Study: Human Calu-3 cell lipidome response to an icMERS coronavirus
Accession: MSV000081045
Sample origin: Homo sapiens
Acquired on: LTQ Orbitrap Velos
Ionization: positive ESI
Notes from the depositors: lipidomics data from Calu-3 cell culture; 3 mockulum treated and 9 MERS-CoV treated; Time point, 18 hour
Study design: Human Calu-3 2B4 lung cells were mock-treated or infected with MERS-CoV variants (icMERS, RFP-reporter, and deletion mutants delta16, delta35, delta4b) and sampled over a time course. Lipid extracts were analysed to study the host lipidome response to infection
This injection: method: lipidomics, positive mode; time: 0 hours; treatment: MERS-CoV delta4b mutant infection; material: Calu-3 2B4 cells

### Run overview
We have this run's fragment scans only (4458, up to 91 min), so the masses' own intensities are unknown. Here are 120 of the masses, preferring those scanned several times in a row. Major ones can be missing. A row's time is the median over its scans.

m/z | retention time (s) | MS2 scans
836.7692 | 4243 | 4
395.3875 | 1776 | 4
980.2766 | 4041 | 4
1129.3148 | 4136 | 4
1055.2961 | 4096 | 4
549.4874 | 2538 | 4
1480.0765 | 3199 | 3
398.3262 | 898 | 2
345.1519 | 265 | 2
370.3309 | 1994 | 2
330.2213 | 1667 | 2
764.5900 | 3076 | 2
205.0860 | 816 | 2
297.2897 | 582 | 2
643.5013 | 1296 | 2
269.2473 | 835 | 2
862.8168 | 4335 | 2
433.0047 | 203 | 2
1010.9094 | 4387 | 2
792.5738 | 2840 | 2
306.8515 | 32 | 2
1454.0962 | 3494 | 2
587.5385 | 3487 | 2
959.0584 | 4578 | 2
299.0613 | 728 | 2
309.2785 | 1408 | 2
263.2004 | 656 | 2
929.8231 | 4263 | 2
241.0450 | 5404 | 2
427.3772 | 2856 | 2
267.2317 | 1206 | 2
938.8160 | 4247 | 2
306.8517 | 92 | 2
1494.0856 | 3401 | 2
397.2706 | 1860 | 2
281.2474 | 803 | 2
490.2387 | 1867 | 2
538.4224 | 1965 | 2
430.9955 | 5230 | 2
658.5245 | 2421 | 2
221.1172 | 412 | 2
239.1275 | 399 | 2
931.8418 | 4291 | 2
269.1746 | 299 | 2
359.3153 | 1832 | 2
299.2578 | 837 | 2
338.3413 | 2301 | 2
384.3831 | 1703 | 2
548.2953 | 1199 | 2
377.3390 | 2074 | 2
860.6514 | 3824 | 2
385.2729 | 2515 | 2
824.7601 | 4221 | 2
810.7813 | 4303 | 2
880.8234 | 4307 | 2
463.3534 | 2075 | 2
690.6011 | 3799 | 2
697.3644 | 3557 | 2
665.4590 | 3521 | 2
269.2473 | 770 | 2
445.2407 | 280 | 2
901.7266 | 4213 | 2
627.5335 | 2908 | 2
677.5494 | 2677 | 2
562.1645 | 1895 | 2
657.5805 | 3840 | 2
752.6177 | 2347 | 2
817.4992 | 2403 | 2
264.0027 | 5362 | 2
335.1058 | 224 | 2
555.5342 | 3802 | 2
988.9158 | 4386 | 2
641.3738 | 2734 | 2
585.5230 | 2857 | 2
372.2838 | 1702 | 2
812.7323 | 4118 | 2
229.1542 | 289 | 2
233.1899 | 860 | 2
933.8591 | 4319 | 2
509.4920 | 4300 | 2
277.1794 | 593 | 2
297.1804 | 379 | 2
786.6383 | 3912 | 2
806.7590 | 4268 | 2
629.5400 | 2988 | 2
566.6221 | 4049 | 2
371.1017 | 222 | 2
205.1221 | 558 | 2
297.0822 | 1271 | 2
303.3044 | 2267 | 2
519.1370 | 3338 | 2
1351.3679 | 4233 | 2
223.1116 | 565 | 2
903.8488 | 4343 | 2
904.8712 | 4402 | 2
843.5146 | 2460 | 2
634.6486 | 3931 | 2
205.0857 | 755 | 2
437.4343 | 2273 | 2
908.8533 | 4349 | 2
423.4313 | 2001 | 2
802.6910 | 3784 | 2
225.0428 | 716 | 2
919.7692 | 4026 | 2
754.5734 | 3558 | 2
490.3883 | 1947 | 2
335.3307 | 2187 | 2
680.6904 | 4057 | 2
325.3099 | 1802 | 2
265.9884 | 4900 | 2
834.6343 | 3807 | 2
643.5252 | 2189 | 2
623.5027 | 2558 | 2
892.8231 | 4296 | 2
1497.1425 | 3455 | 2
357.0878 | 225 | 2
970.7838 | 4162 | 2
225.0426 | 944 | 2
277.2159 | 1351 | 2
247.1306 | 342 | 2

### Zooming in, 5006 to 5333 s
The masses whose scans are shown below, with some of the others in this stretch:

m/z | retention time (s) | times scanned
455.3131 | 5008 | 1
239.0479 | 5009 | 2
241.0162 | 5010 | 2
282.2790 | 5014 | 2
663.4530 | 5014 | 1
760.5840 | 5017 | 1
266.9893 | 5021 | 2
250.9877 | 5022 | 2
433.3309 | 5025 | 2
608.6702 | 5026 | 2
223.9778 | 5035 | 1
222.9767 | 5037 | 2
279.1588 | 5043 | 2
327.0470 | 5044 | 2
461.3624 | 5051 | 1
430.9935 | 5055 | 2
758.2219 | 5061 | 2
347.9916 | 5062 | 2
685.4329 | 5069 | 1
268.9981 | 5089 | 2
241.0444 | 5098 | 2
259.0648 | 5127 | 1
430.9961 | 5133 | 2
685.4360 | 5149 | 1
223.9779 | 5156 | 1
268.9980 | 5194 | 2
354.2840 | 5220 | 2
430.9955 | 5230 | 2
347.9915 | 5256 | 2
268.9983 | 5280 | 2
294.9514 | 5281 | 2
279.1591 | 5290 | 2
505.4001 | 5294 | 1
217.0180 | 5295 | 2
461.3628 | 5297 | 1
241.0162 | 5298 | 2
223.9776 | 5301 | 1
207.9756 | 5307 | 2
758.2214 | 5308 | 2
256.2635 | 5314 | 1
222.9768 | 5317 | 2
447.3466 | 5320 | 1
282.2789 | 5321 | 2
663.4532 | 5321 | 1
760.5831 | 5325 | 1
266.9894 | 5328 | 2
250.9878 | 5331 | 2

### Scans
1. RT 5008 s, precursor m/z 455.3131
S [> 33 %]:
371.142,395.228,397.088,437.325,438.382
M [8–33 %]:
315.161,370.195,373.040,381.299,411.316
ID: Ion formula probably C27H44NaO4+. Another ion of the same compound would help confirm this.

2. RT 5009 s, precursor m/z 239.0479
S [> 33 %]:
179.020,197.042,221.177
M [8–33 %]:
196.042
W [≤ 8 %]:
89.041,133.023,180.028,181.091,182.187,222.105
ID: Reads as inorganic or metal-containing ion. This scan alone may not settle the call.

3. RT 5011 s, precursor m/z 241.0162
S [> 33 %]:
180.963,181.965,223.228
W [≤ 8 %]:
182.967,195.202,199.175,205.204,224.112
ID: Reads as inorganic or metal-containing ion.

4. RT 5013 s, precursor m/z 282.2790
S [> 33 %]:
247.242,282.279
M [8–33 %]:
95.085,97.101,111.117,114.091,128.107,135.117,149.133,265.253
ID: A weak lead: FA 18:1 amide, C18H35NO, [M+H]+.
Annotated peaks: 282.279: C18H36NO+ (precursor); 265.253: C18H33O+; 247.242: C18H31+; 149.133: C11H17+; 135.117: C10H15+; 128.107: C7H14NO+; 114.091: C6H12NO+; 111.117: C8H15+; 97.101: C7H13+; 95.085: C7H11+

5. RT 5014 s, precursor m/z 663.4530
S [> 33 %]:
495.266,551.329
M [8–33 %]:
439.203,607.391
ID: Tentatively Tris(2,4-di-tert-butylphenyl)phosphate, CC(C)(C)c1ccc(OP(=O)(Oc2ccc(C(C)(C)C)cc2C(C)(C)C)Oc2ccc(C(C)(C)C)cc2C(C)(C)C)c(C(C)(C)C)c1 (C42H63O4P, [M+H]+). Class: Organic phosphoric acids and derivatives.
Possible structures for C42H63O4P [M+H]+ (probability): 54% Tris(2,4-di-tert-butylphenyl)phosphate, CC(C)(C)c1ccc(OP(=O)(Oc2ccc(C(C)(C)C)cc2C(C)(C)C)Oc2ccc(C(C)(C)C)cc2C(C)(C)C)c(C(C)(C)C)c1; 4% tris(3,5-ditert-butylphenyl) phosphate, CC(C)(C)c1cc(OP(=O)(Oc2cc(C(C)(C)C)cc(C(C)(C)C)c2)Oc2cc(C(C)(C)C)cc(C(C)(C)C)c2)cc(C(C)(C)C)c1; 42% none of these
Annotated peaks: 607.391: C38H56O4P+; 551.329: C34H48O4P+; 495.266: C30H40O4P+; 439.203: C26H32O4P+

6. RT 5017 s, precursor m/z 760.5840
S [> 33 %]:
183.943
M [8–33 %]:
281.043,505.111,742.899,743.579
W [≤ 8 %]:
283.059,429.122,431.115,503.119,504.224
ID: Ion formula probably C42H83NO8P+. Some main peaks are unassigned, so the spectrum may be mixed.

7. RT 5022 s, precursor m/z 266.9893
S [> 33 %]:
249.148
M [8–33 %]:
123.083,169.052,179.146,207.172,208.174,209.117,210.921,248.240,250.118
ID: Reads as inorganic or metal-containing ion. This scan alone may not settle the call.

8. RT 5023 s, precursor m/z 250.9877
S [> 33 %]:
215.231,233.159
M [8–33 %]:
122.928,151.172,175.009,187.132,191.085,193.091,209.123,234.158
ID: Reads as inorganic or metal-containing ion. This scan alone may not settle the call.

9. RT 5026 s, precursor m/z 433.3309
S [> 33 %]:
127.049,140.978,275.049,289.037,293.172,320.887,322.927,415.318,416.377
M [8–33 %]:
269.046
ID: Ion formula probably C27H45O4+. Some main peaks are unassigned, so the spectrum may be mixed.

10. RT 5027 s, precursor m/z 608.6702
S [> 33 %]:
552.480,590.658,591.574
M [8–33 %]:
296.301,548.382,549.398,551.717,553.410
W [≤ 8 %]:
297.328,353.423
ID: Ion formula probably C41H86NO+.

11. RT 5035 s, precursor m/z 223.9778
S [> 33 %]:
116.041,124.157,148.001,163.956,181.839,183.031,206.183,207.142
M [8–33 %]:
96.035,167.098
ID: Neutral losses: C2H4O2 to 163.956.

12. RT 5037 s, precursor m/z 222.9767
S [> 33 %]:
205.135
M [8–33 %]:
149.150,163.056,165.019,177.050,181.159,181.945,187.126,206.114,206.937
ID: Reads as inorganic or metal-containing ion. This scan alone may not settle the call.

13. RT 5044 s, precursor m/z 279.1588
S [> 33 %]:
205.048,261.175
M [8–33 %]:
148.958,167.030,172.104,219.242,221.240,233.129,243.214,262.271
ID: Ion formula C16H23O4+; adduct and structure open. This scan alone may not settle the call. Some main peaks are unassigned, so the spectrum may be mixed.

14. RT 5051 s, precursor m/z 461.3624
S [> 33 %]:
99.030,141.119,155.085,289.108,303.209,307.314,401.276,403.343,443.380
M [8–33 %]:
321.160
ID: Ion formula probably C29H49O4+. This scan alone may not settle the call. Some main peaks are unassigned, so the spectrum may be mixed.

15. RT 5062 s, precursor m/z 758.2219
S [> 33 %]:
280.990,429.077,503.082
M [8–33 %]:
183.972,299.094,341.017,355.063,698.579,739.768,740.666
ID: Reads as siloxane background ion. This scan alone may not settle the call.

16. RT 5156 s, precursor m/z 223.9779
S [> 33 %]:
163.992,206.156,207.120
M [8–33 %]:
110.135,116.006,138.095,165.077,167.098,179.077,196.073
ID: Unknown.

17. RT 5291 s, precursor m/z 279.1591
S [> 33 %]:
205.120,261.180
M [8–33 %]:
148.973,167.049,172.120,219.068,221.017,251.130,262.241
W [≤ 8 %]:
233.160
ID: Ion formula C16H23O4+; adduct and structure open. This scan alone may not settle the call. Some main peaks are unassigned, so the spectrum may be mixed.

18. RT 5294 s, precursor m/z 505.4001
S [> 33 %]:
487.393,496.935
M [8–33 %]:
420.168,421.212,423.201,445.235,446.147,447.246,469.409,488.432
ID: Ion formula probably C30H53N2O4+. This scan alone may not settle the call.

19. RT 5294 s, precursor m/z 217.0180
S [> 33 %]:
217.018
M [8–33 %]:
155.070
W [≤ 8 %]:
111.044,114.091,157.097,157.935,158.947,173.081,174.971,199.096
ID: Neutral losses: C3H6 to 174.971. By mass alone: 111.044 C6H7O2+.

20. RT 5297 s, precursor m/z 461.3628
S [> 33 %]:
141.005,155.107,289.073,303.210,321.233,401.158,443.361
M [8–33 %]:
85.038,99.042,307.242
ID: Ion formula probably C29H49O4+. This scan alone may not settle the call. Some main peaks are unassigned, so the spectrum may be mixed.

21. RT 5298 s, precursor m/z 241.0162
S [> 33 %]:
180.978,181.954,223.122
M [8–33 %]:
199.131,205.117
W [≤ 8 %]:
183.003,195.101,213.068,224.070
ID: Reads as inorganic or metal-containing ion. This scan alone may not settle the call.

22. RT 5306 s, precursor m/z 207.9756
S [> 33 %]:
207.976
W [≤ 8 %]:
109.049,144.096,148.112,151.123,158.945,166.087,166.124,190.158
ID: No confident match or formula.

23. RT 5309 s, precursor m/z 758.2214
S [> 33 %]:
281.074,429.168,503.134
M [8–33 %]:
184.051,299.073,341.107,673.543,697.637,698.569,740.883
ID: Reads as siloxane background ion. This scan alone may not settle the call.

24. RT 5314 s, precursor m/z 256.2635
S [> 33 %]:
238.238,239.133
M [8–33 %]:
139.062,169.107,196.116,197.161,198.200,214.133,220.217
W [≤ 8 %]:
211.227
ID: Ion formula probably C16H34NO+.

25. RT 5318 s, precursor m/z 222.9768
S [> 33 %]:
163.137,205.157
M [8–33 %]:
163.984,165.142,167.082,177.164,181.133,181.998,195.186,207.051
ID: Reads as inorganic or metal-containing ion. This scan alone may not settle the call.

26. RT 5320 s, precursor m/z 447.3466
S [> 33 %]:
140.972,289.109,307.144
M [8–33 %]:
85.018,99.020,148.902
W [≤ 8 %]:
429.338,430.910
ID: Ion formula probably C28H47O4+. This scan alone may not settle the call. Some main peaks are unassigned, so the spectrum may be mixed.

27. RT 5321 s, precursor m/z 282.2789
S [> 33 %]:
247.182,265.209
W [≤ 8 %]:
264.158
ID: Ion formula probably C18H36NO+. Some main peaks are unassigned, so the spectrum may be mixed.

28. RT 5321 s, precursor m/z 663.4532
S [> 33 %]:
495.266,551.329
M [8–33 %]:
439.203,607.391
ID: Tentatively Tris(2,4-di-tert-butylphenyl)phosphate, CC(C)(C)c1ccc(OP(=O)(Oc2ccc(C(C)(C)C)cc2C(C)(C)C)Oc2ccc(C(C)(C)C)cc2C(C)(C)C)c(C(C)(C)C)c1 (C42H63O4P, [M+H]+). Class: Organic phosphoric acids and derivatives.
Possible structures for C42H63O4P [M+H]+ (probability): 54% Tris(2,4-di-tert-butylphenyl)phosphate, CC(C)(C)c1ccc(OP(=O)(Oc2ccc(C(C)(C)C)cc2C(C)(C)C)Oc2ccc(C(C)(C)C)cc2C(C)(C)C)c(C(C)(C)C)c1; 4% tris(3,5-ditert-butylphenyl) phosphate, CC(C)(C)c1cc(OP(=O)(Oc2cc(C(C)(C)C)cc(C(C)(C)C)c2)Oc2cc(C(C)(C)C)cc(C(C)(C)C)c2)cc(C(C)(C)C)c1; 42% none of these
Annotated peaks: 607.391: C38H56O4P+; 551.329: C34H48O4P+; 495.266: C30H40O4P+; 439.203: C26H32O4P+

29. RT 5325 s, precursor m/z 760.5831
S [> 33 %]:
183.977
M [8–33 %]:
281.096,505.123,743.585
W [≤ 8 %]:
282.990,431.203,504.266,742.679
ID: A weak lead: PC 34:1, C42H82NO8P, [M+H]+.

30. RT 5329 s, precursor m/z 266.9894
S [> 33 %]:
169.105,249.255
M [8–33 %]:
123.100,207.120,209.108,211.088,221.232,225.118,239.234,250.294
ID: Reads as inorganic or metal-containing ion. This scan alone may not settle the call.

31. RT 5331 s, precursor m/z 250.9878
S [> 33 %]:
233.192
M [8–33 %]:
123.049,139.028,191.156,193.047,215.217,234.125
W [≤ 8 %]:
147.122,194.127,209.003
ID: Reads as inorganic or metal-containing ion. This scan alone may not settle the call.

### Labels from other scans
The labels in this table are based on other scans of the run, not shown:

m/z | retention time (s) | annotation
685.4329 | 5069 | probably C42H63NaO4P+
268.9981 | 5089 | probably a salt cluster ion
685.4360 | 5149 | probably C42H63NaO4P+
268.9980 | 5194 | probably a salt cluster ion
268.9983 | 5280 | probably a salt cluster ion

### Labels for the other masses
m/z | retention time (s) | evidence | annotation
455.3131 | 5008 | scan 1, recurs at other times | tentatively C27H44NaO4+ (perhaps background, or a peak's tail)
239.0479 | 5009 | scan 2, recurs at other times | probably an inorganic or metal-containing ion (perhaps background, or a peak's tail)
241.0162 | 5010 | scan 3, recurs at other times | probably an inorganic or metal-containing ion (perhaps background, or a peak's tail)
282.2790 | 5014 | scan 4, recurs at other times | tentatively FA 18:1 amide, C18H35NO [M+H]+, usually a lab contaminant (perhaps background, or a peak's tail)
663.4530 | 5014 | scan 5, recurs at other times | tentatively Tris(2,4-di-tert-butylphenyl)phosphate, C42H63O4P [M+H]+, usually a lab contaminant (perhaps background, or a peak's tail)
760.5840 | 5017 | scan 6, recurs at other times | tentatively C42H83NO8P+ (the spectrum may be mixed) (perhaps background, or a peak's tail)
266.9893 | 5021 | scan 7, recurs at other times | probably an inorganic or metal-containing ion (perhaps background, or a peak's tail)
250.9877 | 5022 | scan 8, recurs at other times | probably an inorganic or metal-containing ion (perhaps background, or a peak's tail)
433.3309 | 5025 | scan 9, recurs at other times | tentatively C27H45O4+ (the spectrum may be mixed) (perhaps background, or a peak's tail)
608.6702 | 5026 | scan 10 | tentatively C41H86NO+
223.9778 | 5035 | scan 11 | not assigned
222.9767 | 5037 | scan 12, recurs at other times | probably an inorganic or metal-containing ion (perhaps background, or a peak's tail)
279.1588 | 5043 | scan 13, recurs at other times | probably C16H23O4+ (the spectrum may be mixed) (perhaps background, or a peak's tail)
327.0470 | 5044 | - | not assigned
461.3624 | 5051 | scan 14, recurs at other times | tentatively C29H49O4+ (the spectrum may be mixed) (perhaps background, or a peak's tail)
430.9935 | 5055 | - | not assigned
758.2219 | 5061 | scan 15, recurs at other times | probably a siloxane background ion (perhaps background, or a peak's tail)
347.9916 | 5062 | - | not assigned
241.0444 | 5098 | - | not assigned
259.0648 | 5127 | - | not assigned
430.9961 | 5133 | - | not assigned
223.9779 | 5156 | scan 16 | not assigned
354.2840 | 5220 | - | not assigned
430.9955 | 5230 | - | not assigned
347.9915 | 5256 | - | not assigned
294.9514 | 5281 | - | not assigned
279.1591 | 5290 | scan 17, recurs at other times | probably C16H23O4+ (the spectrum may be mixed) (perhaps background, or a peak's tail)
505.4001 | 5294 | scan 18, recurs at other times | tentatively C30H53N2O4+ (perhaps background, or a peak's tail)
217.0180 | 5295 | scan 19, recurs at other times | not assigned (perhaps background, or a peak's tail)
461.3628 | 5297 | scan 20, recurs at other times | tentatively C29H49O4+ (the spectrum may be mixed) (perhaps background, or a peak's tail)
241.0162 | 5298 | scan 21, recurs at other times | probably an inorganic or metal-containing ion (perhaps background, or a peak's tail)
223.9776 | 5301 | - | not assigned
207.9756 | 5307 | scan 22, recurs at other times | not assigned (perhaps background, or a peak's tail)
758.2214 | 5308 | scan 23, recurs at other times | probably a siloxane background ion (perhaps background, or a peak's tail)
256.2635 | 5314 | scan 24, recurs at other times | tentatively C16H34NO+ (perhaps background, or a peak's tail)
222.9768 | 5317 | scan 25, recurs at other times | probably an inorganic or metal-containing ion (perhaps background, or a peak's tail)
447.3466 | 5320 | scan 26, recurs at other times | tentatively C28H47O4+ (the spectrum may be mixed) (perhaps background, or a peak's tail)
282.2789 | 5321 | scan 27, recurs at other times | tentatively C18H36NO+ (the spectrum may be mixed) (perhaps background, or a peak's tail)
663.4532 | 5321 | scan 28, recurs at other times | tentatively Tris(2,4-di-tert-butylphenyl)phosphate, C42H63O4P [M+H]+, usually a lab contaminant (perhaps background, or a peak's tail)
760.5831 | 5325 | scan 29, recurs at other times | tentatively PC 34:1, C42H82NO8P [M+H]+ (perhaps background, or a peak's tail)
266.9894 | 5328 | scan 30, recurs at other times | probably an inorganic or metal-containing ion (perhaps background, or a peak's tail)
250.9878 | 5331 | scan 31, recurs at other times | probably an inorganic or metal-containing ion (perhaps background, or a peak's tail)